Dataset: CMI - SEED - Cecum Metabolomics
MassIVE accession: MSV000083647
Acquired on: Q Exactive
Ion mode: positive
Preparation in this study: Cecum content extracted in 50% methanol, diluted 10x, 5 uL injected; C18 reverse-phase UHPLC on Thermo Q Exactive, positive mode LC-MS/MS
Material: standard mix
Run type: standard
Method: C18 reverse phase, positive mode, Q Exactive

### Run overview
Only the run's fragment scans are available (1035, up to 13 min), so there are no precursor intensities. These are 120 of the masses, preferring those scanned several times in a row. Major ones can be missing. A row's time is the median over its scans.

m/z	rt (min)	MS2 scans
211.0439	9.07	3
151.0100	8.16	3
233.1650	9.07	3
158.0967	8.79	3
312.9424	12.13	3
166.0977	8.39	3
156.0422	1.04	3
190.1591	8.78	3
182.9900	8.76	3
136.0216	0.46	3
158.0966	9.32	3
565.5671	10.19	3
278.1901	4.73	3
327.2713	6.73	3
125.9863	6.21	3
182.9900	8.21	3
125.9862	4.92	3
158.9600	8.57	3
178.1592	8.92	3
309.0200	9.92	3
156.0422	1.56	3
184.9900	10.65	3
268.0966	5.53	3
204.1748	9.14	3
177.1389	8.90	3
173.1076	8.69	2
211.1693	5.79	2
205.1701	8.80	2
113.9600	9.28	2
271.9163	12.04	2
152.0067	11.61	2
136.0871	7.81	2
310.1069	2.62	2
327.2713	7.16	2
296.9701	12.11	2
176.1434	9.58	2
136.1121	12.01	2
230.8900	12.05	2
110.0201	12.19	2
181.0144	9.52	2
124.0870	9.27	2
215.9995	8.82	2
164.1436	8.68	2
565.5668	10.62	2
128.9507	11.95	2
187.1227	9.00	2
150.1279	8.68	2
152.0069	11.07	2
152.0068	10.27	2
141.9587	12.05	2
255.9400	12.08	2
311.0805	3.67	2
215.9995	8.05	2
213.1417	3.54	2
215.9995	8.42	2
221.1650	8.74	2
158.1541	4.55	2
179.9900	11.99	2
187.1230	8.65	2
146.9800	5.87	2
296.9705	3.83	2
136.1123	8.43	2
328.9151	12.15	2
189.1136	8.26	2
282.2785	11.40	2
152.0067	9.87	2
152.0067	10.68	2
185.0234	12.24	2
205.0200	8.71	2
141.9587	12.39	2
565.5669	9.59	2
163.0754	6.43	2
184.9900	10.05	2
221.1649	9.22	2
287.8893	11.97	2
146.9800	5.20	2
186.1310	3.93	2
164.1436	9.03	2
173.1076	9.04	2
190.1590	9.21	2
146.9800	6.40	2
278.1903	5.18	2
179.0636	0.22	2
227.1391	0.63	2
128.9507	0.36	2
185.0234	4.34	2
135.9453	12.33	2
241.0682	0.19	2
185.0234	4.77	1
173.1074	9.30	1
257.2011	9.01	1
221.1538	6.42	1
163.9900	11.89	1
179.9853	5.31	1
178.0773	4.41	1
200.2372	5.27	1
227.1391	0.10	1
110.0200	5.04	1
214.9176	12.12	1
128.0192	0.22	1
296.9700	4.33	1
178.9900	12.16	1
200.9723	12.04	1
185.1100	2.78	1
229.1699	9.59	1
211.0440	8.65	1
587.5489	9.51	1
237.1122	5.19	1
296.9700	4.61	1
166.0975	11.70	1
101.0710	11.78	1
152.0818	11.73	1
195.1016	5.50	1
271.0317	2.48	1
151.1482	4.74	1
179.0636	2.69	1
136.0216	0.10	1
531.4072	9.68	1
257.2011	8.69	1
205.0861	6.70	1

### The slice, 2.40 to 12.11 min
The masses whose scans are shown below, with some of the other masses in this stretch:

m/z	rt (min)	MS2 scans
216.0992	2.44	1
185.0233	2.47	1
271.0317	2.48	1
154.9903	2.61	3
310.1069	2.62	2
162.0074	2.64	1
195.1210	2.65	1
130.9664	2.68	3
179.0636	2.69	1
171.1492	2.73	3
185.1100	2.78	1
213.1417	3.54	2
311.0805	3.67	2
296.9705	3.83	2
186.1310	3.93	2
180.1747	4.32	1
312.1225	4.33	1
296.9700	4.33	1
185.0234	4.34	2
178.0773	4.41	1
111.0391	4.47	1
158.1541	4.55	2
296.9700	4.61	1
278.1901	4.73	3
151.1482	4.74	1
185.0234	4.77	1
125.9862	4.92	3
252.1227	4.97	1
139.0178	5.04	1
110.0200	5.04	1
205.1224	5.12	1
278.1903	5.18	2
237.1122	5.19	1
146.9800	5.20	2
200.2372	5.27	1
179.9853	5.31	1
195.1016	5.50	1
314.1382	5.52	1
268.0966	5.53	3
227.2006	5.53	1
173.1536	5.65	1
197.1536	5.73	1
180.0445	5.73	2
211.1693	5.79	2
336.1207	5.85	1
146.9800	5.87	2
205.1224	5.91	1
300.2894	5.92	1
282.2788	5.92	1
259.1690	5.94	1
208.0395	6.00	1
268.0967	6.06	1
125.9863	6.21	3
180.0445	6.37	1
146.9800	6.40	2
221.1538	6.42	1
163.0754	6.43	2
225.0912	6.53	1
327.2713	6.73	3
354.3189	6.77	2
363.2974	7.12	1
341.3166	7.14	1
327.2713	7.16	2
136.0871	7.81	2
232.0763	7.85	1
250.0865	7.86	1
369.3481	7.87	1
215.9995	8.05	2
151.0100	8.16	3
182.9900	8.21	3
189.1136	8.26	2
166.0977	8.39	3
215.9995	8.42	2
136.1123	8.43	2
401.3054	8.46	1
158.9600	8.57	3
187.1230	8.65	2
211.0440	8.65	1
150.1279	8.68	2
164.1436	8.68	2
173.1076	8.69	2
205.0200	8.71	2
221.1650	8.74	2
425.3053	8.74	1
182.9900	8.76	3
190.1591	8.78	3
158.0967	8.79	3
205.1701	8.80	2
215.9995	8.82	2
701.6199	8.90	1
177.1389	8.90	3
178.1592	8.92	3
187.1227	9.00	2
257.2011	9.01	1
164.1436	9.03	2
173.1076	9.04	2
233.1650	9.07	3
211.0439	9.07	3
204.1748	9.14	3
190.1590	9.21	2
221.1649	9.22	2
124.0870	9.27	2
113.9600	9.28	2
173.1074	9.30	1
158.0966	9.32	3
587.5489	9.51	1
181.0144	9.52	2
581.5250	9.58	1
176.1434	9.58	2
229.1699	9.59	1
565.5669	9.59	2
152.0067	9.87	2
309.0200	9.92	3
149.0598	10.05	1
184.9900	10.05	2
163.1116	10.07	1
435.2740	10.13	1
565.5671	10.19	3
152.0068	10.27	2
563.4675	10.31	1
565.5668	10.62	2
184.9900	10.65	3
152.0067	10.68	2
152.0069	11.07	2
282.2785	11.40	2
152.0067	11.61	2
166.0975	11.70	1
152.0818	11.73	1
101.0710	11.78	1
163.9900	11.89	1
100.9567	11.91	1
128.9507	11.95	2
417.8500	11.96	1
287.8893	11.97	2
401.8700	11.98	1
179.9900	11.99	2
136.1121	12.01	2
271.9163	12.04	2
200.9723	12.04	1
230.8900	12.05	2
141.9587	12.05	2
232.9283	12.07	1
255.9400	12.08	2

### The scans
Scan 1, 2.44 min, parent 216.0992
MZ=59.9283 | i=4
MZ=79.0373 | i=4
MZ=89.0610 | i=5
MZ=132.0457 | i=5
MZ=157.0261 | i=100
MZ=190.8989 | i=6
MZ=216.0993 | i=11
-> Tentative composition C11H15NNaO2+. (p = 0.69).
Fragment ions:
157.0261: C8H6NaO2+ (loss of C3H9N)
216.0993: C11H15NNaO2+ precursor

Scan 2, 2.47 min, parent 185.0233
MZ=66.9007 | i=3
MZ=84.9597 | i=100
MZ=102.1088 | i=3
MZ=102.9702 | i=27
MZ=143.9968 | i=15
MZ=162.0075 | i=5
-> Probably not a sample metabolite as such: calcium adduct ion, CaC5H9N2O3+. (p = 0.93)

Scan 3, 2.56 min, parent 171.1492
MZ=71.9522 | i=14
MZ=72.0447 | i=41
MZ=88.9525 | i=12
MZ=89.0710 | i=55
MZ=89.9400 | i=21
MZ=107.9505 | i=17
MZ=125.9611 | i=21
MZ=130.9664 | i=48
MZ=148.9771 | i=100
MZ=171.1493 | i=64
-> Tentative composition C9H19N2O+. Much of the strong signal is not assigned to this ion.

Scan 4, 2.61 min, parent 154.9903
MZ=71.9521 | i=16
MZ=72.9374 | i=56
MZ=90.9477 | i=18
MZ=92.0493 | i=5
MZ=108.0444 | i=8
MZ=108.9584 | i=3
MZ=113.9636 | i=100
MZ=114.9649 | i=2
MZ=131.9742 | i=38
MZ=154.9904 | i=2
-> Likely inorganic or metal-containing ion. (p = 0.80)

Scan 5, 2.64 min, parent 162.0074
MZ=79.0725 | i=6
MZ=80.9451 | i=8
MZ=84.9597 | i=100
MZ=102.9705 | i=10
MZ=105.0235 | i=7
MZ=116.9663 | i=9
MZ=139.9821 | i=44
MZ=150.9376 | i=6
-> Likely inorganic or metal-containing ion. (p = 0.80)

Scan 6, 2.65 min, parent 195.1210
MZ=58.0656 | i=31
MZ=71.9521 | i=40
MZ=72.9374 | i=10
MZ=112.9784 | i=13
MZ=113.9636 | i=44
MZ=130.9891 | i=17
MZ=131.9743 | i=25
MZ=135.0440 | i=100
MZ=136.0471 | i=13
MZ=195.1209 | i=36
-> Composition C11H16NO2+; not identified further. The selected precursor is its M+1 isotope peak.

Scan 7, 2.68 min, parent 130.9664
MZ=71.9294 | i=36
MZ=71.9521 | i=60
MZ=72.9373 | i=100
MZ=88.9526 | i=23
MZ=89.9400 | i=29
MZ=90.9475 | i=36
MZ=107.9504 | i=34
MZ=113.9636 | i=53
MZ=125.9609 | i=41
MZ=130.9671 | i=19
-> Likely inorganic or metal-containing ion. (p = 0.80)

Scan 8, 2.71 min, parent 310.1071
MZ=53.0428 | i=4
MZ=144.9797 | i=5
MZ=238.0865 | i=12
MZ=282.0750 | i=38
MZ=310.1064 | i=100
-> Ion C18H16NO4+, likely [M+H]+ of C18H15NO4; structure open. (p = 0.83).
Fragment ions:
238.0865: C15H12NO2+ (loss of C3H4O2)
282.0750: C16H12NO4+ (loss of C2H4)
310.1064: C18H16NO4+ precursor
Candidates for C18H15NO4 [M+H]+, with the chance of each:
43% ethyl 4-(1,3-dioxo-4H-isoquinolin-2-yl)benzoate, CCOC(=O)c1ccc(N2C(=O)Cc3ccccc3C2=O)cc1
3% ethyl 2-(4-hydroxyphenyl)-4-oxo-1H-quinoline-6-carboxylate, CCOC(=O)c1ccc2[nH]c(-c3ccc(O)cc3)cc(=O)c2c1
3% ethyl 2-(4-hydroxyphenyl)-4-oxoquinoline-1-carboxylate, CCOC(=O)n1c(-c2ccc(O)cc2)cc(=O)c2ccccc21
51% not listed

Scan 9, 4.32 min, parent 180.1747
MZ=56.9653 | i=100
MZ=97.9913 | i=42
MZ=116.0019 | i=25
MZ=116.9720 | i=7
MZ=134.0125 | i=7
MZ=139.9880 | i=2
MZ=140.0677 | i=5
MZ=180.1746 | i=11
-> Composition C12H22N+; not identified further. May be an in-source fragment. Much of the strong signal is not assigned to this ion.

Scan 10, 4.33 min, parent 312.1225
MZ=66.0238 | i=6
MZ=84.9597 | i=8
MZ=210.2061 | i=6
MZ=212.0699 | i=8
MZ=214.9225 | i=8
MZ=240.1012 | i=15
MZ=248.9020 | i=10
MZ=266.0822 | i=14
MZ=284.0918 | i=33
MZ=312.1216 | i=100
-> Ranked ion formulas (unconfirmed): C18H18NO4+, score 0.77. If C18H18NO4+: assigned product ions: 284.0918 C16H14NO4+, 266.0822 C16H12NO3+, 240.1012 C15H14NO2+, 212.0699 C13H10NO2+. Precursor loses C2H4 to 284.0918.

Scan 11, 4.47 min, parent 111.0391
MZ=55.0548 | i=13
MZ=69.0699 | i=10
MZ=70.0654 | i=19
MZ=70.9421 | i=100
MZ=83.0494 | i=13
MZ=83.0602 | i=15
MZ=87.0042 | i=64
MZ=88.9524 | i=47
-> No confident match or formula.

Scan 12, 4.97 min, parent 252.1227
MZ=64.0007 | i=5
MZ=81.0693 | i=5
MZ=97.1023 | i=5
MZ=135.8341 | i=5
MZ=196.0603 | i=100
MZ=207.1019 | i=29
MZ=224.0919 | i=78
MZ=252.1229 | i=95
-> Likely CCOC(=O)c1cc(C(=O)OCC)c(C)nc1C (C13H17NO4, [M+H]+). (p = 0.72).
Fragment ions:
81.0693: C6H9+ (loss of C7H9NO4)
196.0603: C9H10NO4+ (loss of C4H8)
207.1019: C12H15O3+ (loss of CH3NO)
224.0919: C11H14NO4+ (loss of C2H4)
252.1229: C13H18NO4+ precursor
Candidates for C13H17NO4 [M+H]+, with the chance of each:
72% CCOC(=O)c1cc(C(=O)OCC)c(C)nc1C
8% diethyl 2-ethylpyridine-3,5-dicarboxylate, CCOC(=O)c1cnc(CC)c(C(=O)OCC)c1
20% not listed

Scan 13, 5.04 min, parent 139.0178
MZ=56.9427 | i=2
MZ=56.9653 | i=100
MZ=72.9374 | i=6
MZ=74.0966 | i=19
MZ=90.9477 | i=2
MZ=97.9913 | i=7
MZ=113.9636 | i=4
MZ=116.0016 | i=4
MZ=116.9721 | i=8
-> Likely inorganic or metal-containing ion. (p = 0.80)

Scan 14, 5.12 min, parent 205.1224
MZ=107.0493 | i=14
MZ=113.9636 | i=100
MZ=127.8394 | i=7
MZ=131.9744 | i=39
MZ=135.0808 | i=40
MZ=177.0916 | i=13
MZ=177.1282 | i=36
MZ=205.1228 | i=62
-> Tentative composition C13H17O2+.

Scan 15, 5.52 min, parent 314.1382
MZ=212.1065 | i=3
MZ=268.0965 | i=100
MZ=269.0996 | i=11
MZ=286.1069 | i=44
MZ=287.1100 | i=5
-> Likely Coumarin 314, CCOC(=O)c1cc2cc3c4c(c2oc1=O)CCCN4CCC3 (C18H19NO4, [M+H]+). (p = 0.89). Class: Coumarins and derivatives.
Fragment ions:
268.0965: C16H14NO3+ (loss of C2H6O)
286.1069: C16H16NO4+ (loss of C2H4)
Candidates for C18H19NO4 [M+H]+, with the chance of each:
89% Coumarin 314, CCOC(=O)c1cc2cc3c4c(c2oc1=O)CCCN4CCC3
11% not listed

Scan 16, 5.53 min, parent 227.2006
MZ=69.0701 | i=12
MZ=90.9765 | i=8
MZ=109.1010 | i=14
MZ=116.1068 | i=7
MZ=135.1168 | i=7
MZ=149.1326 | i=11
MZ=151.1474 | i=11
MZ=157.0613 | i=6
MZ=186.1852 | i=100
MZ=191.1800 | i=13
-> Tentative composition C14H27O2+. Another ion of the same compound would help confirm this. Much of the strong signal is not assigned to this ion.

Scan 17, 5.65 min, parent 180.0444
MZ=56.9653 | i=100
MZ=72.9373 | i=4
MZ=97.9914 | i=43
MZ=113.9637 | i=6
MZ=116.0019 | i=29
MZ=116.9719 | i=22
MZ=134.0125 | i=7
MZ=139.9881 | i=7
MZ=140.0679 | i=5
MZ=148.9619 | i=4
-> Probably not a sample metabolite as such: calcium adduct ion, CaC6H10N3O+. (p = 0.94)

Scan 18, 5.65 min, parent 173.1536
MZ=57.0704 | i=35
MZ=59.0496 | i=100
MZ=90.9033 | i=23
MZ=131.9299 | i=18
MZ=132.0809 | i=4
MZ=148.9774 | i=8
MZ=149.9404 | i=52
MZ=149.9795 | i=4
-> Ion C10H21O2+, likely [M+H]+ of C10H20O2; structure open. (p = 0.97).
Fragment ions:
57.0704: C4H9+ (loss of C6H12O2)
59.0496: C3H7O+ (loss of C7H14O)
Candidates for C10H20O2 [M+H]+, with the chance of each:
44% Heptanal propyleneglycol acetal, CCCCCCC1OCC(C)O1
56% not listed

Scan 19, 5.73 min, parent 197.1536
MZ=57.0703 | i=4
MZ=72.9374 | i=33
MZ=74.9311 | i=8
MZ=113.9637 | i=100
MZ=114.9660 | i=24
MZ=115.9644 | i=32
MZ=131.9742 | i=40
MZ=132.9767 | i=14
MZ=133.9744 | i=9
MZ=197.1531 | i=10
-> Likely inorganic or metal-containing ion. (p = 0.80)

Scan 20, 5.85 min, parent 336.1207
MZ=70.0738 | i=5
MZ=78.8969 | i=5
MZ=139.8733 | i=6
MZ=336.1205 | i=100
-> Tentative composition C18H19NNaO4+. Another ion of the same compound would help confirm this.

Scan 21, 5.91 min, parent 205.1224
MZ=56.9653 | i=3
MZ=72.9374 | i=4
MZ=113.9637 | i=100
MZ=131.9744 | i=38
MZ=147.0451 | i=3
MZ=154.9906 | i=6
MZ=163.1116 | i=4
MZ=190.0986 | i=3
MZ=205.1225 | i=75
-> Likely inorganic or metal-containing ion. (p = 0.80)

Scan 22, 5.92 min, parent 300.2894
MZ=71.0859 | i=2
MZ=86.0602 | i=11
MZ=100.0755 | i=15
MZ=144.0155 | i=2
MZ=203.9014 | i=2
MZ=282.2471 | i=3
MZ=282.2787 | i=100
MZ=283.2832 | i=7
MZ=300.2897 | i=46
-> A weak lead: SPB 18:1;O2, C18H37NO2, [M+H]+. (p = 0.58).
Fragment ions:
86.0602: C4H8NO+
100.0755: C5H10NO+
282.2787: C18H36NO+ (loss of H2O)
300.2897: C18H38NO2+ precursor

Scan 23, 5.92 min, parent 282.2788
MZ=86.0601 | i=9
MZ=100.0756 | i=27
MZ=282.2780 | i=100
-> Elutes with scan 22, and the two masses fit one molecule, C18H37NO2, as [M+H]+ there and [M+H-H2O]+ here. So this ion is probably C18H36NO+.
Fragment ions:
86.0601: C4H8NO+ (loss of C14H28)
100.0756: C5H10NO+ (loss of C13H26)
282.2780: C18H36NO+ precursor

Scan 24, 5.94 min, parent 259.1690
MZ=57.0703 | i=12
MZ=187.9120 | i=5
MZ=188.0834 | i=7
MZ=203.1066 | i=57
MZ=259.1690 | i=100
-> Composition C17H23O2+; not identified further. (p = 0.99).
Fragment ions:
57.0703: C4H9+
188.0834: C12H12O2+•
203.1066: C13H15O2+ (loss of C4H8)
259.1690: C17H23O2+ precursor

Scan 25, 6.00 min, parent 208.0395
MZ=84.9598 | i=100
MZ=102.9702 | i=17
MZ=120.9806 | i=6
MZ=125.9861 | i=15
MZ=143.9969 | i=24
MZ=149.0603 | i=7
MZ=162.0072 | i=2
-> Probably not a sample metabolite as such: calcium adduct ion, CaC7H10N3O2+. (p = 0.80)

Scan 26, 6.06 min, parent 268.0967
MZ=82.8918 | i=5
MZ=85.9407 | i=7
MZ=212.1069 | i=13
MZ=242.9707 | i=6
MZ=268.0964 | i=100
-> Composition C16H14NO3+; not identified further.

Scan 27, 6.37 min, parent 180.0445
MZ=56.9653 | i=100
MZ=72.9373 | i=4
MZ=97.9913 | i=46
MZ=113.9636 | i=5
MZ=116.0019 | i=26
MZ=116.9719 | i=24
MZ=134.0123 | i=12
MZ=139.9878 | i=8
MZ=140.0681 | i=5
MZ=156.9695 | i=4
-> Probably not a sample metabolite as such: calcium adduct ion, CaC6H10N3O+. (p = 0.94)

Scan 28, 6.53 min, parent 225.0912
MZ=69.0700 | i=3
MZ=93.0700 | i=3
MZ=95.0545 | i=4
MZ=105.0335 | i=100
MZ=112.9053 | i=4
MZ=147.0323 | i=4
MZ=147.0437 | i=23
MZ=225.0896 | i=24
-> Likely Dibenzoylmethane, O=C(CC(=O)c1ccccc1)c1ccccc1 (C15H12O2, [M+H]+). (p = 0.77).
Fragment ions:
105.0335: C7H5O+ benzoyl
147.0437: C9H7O2+ (loss of C6H6)
225.0896: C15H13O2+ precursor
Candidates for C15H12O2 [M+H]+, with the chance of each:
77% Dibenzoylmethane, O=C(CC(=O)c1ccccc1)c1ccccc1
23% not listed

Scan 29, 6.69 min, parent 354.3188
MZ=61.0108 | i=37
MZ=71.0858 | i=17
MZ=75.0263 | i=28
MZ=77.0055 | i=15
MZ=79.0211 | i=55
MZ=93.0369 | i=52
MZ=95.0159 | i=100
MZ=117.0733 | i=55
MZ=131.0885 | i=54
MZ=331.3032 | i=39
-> No confident match or formula.

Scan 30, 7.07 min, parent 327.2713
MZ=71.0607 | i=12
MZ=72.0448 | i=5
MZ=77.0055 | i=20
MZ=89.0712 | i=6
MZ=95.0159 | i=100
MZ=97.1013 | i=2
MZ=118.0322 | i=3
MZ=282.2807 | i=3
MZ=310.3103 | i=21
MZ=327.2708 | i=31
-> Unknown.

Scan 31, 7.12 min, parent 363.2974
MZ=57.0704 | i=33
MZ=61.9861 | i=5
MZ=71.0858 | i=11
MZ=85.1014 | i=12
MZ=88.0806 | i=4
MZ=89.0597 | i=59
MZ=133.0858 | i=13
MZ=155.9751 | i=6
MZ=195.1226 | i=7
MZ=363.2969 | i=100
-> Ion C20H40N2NaO2+, likely [M+Na]+ of C20H40N2O2; structure open. Another ion of the same compound would help confirm this. (p = 0.92).
Fragment ions:
57.0704: C4H9+
71.0858: C5H11+
85.1014: C6H13+
363.2969: C20H40N2NaO2+ precursor

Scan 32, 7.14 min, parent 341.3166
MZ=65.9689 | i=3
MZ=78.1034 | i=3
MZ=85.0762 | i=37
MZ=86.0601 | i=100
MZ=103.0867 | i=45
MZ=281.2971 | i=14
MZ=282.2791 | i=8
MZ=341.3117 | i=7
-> Comes out with scan 31, and the two masses fit one molecule, C20H40N2O2, as [M+Na]+ there and [M+H]+ here. The ion is then C20H41N2O2+.
Fragment ions:
85.0762: C4H9N2+
86.0601: C4H8NO+
103.0867: C4H11N2O+
282.2791: C18H36NO+ (loss of C2H5NO)
Candidates for C20H40N2O2 [M+H]+, with the chance of each:
20% CCCCCCCCCCCCCCCC(=O)NCCNC(C)=O (in silico)
80% not listed

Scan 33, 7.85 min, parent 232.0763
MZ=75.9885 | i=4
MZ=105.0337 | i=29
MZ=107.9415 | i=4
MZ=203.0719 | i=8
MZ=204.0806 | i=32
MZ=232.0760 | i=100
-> Likely 2-Cyano-3,3-diphenylacrylic acid, N#CC(C(=O)O)=C(c1ccccc1)c1ccccc1 (C16H11NO2, [M+H-H2O]+). (p = 0.78). Class: Benzene and substituted derivatives.
Fragment ions:
105.0337: C7H5O+ (loss of C9H5N)
204.0806: C15H10N+ (loss of CO)
232.0760: C16H10NO+ precursor
Candidates for C16H11NO2 [M+H-H2O]+, with the chance of each:
78% 2-Cyano-3,3-diphenylacrylic acid, N#CC(C(=O)O)=C(c1ccccc1)c1ccccc1
22% not listed

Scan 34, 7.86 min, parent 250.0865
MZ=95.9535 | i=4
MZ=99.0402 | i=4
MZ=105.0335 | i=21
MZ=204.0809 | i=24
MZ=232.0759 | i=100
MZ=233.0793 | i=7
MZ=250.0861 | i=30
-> Appears at about the same time as scan 33, and together they fit one molecule, C16H11NO2, as [M+H-H2O]+ there and [M+H]+ here. [M+H]+ of C16H11NO2; best candidate, uncertain: 2-Cyano-3,3-diphenylacrylic acid, N#CC(C(=O)O)=C(c1ccccc1)c1ccccc1. (p = 0.67).
Fragment ions:
105.0335: C7H5O+ (loss of C9H7NO)
204.0809: C15H10N+ (loss of CH2O2)
232.0759: C16H10NO+ (loss of H2O)
250.0861: C16H12NO2+ precursor
Candidates for C16H11NO2 [M+H]+, with the chance of each:
67% 2-Cyano-3,3-diphenylacrylic acid, N#CC(C(=O)O)=C(c1ccccc1)c1ccccc1
33% not listed

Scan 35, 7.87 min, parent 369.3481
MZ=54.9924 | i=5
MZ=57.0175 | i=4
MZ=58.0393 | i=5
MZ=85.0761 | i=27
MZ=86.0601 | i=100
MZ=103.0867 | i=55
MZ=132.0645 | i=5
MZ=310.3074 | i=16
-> Ion C22H45N2O2+, likely [M+H]+ of C22H44N2O2; structure open. (p = 0.97).
Fragment ions:
85.0761: C4H9N2+
86.0601: C4H8NO+
103.0867: C4H11N2O+
Candidates for C22H44N2O2 [M+H]+, with the chance of each:
17% CCCCCCCCCCCCCCCCCC(=O)NCCNC(C)=O (in silico)
83% not listed

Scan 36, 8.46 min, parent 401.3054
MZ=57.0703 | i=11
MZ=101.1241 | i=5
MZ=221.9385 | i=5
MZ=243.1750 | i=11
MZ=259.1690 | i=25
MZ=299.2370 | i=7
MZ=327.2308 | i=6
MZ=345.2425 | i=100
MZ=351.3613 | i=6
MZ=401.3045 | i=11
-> Ion C26H41O3+, likely [M+H]+ of C26H40O3; structure open. (p = 0.85).
Fragment ions:
57.0703: C4H9+
243.1750: C17H23O+ (loss of C9H18O2)
259.1690: C17H23O2+ (loss of C9H18O)
299.2370: C21H31O+ (loss of C5H10O2)
327.2308: C22H31O2+ (loss of C4H10O)
345.2425: C22H33O3+ (loss of C4H8)
401.3045: C26H41O3+ precursor

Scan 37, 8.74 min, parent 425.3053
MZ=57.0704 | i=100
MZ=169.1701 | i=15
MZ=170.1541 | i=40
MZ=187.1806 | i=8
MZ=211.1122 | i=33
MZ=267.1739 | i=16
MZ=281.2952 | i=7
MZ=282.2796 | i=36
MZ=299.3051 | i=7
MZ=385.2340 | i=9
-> Unassigned.

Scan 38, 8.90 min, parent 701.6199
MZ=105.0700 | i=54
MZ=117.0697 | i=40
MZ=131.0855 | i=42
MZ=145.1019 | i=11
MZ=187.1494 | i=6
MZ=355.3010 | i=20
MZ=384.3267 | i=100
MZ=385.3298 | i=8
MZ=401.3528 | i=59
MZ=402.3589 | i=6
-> Tentatively CCCCCCC(O)CCCCCCCCCCC(=O)NCc1cccc(CNC(=O)CCCCCCCCCCC(O)CCCCCC)c1 or a related isomer (C44H80N2O4, [M+H]+). (p = 0.52). Class: Fatty Acyls.
Fragment ions:
105.0700: C8H9+
117.0697: C9H9+
131.0855: C10H11+
145.1019: C11H13+
355.3010: C25H39O+
384.3267: C26H42NO+
401.3528: C26H45N2O+

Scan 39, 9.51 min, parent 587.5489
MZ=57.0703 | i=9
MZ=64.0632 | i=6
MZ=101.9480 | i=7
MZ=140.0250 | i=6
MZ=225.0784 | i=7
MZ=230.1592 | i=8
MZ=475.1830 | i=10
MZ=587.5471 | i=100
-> Composition C36H72N2NaO2+; not identified further. Another ion of the same compound would help confirm this.

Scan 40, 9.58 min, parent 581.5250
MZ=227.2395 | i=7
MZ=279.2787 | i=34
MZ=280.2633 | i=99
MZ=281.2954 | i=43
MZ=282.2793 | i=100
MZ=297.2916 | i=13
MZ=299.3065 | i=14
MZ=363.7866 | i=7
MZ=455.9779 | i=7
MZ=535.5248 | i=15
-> Tentative composition C35H69N2O4+. (p = 0.72).
Fragment ions:
279.2787: C18H35N2+
280.2633: C18H34NO+
281.2954: C18H37N2+
282.2793: C18H36NO+
299.3065: C18H39N2O+

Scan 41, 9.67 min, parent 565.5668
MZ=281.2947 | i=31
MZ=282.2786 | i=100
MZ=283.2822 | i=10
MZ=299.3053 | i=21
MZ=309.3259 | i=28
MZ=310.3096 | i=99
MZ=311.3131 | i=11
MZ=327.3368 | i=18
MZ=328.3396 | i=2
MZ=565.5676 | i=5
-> Likely N-[2-(hexadecanoylamino)ethyl]octadecanamide, CCCCCCCCCCCCCCCCCC(=O)NCCNC(=O)CCCCCCCCCCCCCCC or a close isomer (C36H72N2O2, [M+H]+). (p = 0.73). Class: Fatty Acyls.
Fragment ions:
281.2947: C18H37N2+
282.2786: C18H36NO+
299.3053: C18H39N2O+
309.3259: C20H41N2+
310.3096: C20H40NO+
327.3368: C20H43N2O+
565.5676: C36H73N2O2+ precursor

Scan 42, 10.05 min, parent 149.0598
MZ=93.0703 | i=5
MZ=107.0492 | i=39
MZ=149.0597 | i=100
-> Composition C9H9O2+; not identified further. A better scan would help confirm this. (p = 0.91).
Fragment ions:
93.0703: C7H9+ (loss of C2O2)
107.0492: C7H7O+ (loss of C2H2O)
149.0597: C9H9O2+ precursor
Candidates for C9H10O3 [M+H-H2O]+, with the chance of each:
22% 3-(4-hydroxyphenyl)propionic acid, O=C(O)CCc1ccc(O)cc1
78% not listed

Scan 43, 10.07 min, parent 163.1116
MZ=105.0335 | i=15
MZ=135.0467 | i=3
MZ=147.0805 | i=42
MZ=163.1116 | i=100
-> Ion C11H15O+, likely [M+H]+ of C11H14O; structure open. (p = 0.80).
Fragment ions:
105.0335: C7H5O+ (loss of C4H10)
147.0805: C10H11O+ (loss of CH4)
163.1116: C11H15O+ precursor

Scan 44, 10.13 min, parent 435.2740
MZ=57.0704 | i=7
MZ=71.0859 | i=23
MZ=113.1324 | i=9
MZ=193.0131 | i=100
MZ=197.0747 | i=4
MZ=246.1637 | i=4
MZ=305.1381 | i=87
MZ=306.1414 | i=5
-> Ion C25H39O6+, likely [M+H]+ of C25H38O6; structure open. (p = 0.98). Class: Benzene and substituted derivatives.
Fragment ions:
57.0704: C4H9+
71.0859: C5H11+
113.1324: C8H17+
193.0131: C9H5O5+
305.1381: C17H21O5+ (loss of C8H18O)
Candidates for C25H38O6 [M+H]+, with the chance of each:
10% 2,5-bis(2-ethylhexoxycarbonyl)benzoic acid, CCCCC(CC)COC(=O)c1ccc(C(=O)OCC(CC)CCCC)c(C(=O)O)c1
6% 2,4-Di-(2-ethylhexyl) trimellitate, CCCCC(CC)COC(=O)c1ccc(C(=O)O)c(C(=O)OCC(CC)CCCC)c1
6% 3,4-bis(2-ethylhexoxycarbonyl)benzoic acid, CCCCC(CC)COC(=O)c1ccc(C(=O)O)cc1C(=O)OCC(CC)CCCC
4% 2,5-bis(octoxycarbonyl)benzoic acid, CCCCCCCCOC(=O)c1ccc(C(=O)OCCCCCCCC)c(C(=O)O)c1
74% not listed

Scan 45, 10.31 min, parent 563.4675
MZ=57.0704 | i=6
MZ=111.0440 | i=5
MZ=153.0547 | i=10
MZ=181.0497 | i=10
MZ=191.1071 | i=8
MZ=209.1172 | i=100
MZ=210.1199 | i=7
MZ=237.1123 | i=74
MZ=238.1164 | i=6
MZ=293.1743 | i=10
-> Composition C35H63O5+; not identified further. (p = 0.98).
Fragment ions:
57.0704: C4H9+
111.0440: C6H7O2+
153.0547: C8H9O3+
181.0497: C9H9O4+
191.1071: C12H15O2+
209.1172: C12H17O3+
237.1123: C13H17O4+
293.1743: C17H25O4+

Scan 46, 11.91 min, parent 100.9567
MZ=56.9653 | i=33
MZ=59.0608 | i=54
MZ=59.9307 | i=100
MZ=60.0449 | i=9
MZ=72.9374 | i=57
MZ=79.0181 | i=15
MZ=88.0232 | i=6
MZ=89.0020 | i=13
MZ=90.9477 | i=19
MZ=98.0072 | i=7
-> Likely inorganic or metal-containing ion. A better scan would help confirm this. (p = 0.78)

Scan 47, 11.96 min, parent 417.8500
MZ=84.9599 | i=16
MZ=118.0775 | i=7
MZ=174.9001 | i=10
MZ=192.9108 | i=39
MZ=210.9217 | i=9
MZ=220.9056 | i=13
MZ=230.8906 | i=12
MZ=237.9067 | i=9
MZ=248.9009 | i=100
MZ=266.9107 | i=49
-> Likely inorganic or metal-containing ion. (p = 0.80)

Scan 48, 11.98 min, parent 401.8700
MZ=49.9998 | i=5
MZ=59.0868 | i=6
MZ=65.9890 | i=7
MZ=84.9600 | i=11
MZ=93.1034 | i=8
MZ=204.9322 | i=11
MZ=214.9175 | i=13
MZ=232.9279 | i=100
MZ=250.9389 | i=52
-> Likely inorganic or metal-containing ion. (p = 0.80)

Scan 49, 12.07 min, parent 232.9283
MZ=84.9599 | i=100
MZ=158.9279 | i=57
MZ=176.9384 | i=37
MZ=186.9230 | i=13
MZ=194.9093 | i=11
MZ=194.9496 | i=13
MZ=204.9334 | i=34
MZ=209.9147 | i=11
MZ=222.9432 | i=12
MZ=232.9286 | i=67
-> Likely inorganic or metal-containing ion. (p = 0.80)

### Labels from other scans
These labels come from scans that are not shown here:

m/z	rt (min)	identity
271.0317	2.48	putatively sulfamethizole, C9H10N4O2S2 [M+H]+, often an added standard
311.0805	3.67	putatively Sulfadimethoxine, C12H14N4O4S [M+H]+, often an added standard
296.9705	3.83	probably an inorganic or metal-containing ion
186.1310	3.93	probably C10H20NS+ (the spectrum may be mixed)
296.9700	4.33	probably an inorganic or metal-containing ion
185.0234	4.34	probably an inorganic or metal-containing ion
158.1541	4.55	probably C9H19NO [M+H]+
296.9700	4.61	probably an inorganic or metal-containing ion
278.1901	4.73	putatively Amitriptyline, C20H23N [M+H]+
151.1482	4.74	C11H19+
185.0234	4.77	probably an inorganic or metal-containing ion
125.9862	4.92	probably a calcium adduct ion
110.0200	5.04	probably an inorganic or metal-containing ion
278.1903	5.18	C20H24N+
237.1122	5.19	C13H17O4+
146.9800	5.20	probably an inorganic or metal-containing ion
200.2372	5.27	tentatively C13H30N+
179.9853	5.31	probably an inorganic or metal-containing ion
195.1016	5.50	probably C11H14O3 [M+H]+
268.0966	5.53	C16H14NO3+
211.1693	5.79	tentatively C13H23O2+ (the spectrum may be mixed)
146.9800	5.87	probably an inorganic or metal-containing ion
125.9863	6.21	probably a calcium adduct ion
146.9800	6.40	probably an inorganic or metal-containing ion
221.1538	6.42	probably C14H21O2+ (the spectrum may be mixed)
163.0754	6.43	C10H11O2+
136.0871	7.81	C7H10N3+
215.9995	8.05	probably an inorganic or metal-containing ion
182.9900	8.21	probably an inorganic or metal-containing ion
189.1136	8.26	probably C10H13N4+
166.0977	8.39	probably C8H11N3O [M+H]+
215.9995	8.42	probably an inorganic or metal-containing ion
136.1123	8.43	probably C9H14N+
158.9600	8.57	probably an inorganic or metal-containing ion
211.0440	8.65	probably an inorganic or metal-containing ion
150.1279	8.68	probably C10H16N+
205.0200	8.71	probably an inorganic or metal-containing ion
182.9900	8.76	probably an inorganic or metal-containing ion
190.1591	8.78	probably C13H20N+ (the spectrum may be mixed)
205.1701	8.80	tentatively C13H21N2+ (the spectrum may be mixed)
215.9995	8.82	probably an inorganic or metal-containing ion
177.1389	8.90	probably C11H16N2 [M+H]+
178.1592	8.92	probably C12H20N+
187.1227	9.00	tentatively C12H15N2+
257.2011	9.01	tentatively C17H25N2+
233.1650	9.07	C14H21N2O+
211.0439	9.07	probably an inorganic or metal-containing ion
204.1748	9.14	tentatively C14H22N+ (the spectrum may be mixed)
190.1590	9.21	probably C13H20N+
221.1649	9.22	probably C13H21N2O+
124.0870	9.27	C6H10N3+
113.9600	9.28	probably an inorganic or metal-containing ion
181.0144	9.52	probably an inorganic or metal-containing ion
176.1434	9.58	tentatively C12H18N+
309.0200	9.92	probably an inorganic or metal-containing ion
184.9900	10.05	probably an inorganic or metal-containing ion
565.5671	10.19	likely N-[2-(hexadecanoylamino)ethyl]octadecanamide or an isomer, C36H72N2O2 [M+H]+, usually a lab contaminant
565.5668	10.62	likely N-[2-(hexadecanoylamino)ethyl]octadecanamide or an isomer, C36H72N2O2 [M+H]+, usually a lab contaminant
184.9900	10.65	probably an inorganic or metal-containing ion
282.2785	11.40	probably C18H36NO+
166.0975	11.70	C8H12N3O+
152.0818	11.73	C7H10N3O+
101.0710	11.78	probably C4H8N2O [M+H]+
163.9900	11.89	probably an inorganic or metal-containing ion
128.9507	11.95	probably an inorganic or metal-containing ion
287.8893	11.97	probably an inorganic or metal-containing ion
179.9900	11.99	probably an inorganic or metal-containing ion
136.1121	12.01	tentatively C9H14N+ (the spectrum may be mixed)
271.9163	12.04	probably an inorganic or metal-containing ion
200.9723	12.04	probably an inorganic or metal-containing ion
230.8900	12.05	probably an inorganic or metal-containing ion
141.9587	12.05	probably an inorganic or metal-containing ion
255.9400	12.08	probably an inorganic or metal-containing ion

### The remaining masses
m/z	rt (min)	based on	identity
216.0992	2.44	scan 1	tentatively C11H15NNaO2+
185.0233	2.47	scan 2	probably a calcium adduct ion
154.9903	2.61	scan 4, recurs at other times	probably an inorganic or metal-containing ion (perhaps background, or a peak's tail)
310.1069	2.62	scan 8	probably C18H15NO4 [M+H]+
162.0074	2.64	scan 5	probably an inorganic or metal-containing ion
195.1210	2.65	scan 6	perhaps an isotope peak of C11H16NO2+
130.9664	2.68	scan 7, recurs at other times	probably an inorganic or metal-containing ion (perhaps background, or a peak's tail)
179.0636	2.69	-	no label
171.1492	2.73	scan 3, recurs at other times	tentatively C9H19N2O+ (the spectrum may be mixed) (perhaps background, or a peak's tail)
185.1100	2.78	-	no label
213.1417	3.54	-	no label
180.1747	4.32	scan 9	probably C12H22N+ (the spectrum may be mixed)
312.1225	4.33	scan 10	no label
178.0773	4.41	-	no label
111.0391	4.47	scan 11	no label
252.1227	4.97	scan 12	likely CCOC(=O)c1cc(C(=O)OCC)c(C)nc1C, C13H17NO4 [M+H]+
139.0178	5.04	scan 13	probably an inorganic or metal-containing ion
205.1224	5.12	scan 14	tentatively C13H17O2+
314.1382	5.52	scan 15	likely Coumarin 314, C18H19NO4 [M+H]+, usually a lab contaminant
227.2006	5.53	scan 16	tentatively C14H27O2+ (the spectrum may be mixed)
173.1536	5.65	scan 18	probably C10H20O2 [M+H]+
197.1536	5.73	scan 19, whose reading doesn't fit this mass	no label
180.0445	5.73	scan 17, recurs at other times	probably a calcium adduct ion (perhaps background, or a peak's tail)
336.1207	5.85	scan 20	tentatively C18H19NNaO4+
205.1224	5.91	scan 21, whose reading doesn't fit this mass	no label
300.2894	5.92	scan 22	tentatively SPB 18:1;O2, C18H37NO2 [M+H]+
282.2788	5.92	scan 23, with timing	probably [M+H-H2O]+ of the molecule that gives 300.2894 (tentatively SPB 18:1;O2)
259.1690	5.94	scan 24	C17H23O2+
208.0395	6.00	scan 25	probably a calcium adduct ion
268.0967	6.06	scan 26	probably C16H14NO3+
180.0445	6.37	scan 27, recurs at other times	probably a calcium adduct ion (perhaps background, or a peak's tail)
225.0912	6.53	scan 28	likely Dibenzoylmethane, C15H12O2 [M+H]+
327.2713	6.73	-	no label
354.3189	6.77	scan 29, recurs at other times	no label (perhaps background, or a peak's tail)
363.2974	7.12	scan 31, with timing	probably [M+Na]+ of the molecule that gives 341.3166 (C20H40N2O2)
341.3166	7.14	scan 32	probably C20H40N2O2 [M+H]+
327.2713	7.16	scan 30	no label
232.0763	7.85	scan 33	likely 2-Cyano-3,3-diphenylacrylic acid, C16H11NO2 [M+H-H2O]+
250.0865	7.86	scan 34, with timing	probably [M+H]+ of the molecule that gives 232.0763 (likely 2-Cyano-3,3-diphenylacrylic acid)
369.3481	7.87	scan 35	probably C22H44N2O2 [M+H]+
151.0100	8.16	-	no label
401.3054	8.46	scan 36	probably C26H40O3 [M+H]+
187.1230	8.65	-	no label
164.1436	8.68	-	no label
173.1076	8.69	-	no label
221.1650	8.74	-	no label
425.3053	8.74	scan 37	no label
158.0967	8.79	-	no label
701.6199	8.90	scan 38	tentatively CCCCCCC(O)CCCCCCCCCCC(=O)NCc1cccc(CNC(=O)CCCCCCCCCCC(O)CCCCCC)c1 or an isomer, C44H80N2O4 [M+H]+, usually a lab contaminant
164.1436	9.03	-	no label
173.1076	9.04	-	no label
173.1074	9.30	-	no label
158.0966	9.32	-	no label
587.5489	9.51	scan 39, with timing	probably [M+Na]+ of the molecule that gives 565.5669 (likely N-[2-(hexadecanoylamino)ethyl]octadecanamide or an isomer), usually a lab contaminant
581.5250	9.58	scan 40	tentatively C35H69N2O4+
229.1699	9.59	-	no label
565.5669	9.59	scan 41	likely N-[2-(hexadecanoylamino)ethyl]octadecanamide or an isomer, C36H72N2O2 [M+H]+, usually a lab contaminant
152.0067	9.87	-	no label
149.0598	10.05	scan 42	probably C9H9O2+
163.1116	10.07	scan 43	probably C11H14O [M+H]+
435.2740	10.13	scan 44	probably C25H38O6 [M+H]+
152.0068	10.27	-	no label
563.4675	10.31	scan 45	C35H63O5+
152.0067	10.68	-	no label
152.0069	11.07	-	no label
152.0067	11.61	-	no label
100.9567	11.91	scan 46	probably an inorganic or metal-containing ion
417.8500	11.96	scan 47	probably an inorganic or metal-containing ion
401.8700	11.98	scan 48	probably an inorganic or metal-containing ion
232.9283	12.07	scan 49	probably an inorganic or metal-containing ion

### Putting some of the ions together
- At 5.92 min, 2 masses probably come from one molecule, tentatively SPB 18:1;O2 (C18H37NO2): 300.2894 [M+H]+ and 282.2788 [M+H-H2O]+.
- At 7.14 min, 2 masses probably come from one molecule, C20H40N2O2: 341.3166 [M+H]+ and 363.2974 [M+Na]+.
- At 7.85 min, 2 masses probably come from one molecule, likely 2-Cyano-3,3-diphenylacrylic acid (C16H11NO2): 232.0763 [M+H-H2O]+ and 250.0865 [M+H]+.
- At 9.59 min, 2 masses probably come from one molecule, likely N-[2-(hexadecanoylamino)ethyl]octadecanamide or an isomer (C36H72N2O2), usually a lab contaminant: 565.5669 [M+H]+ and 587.5489 [M+Na]+.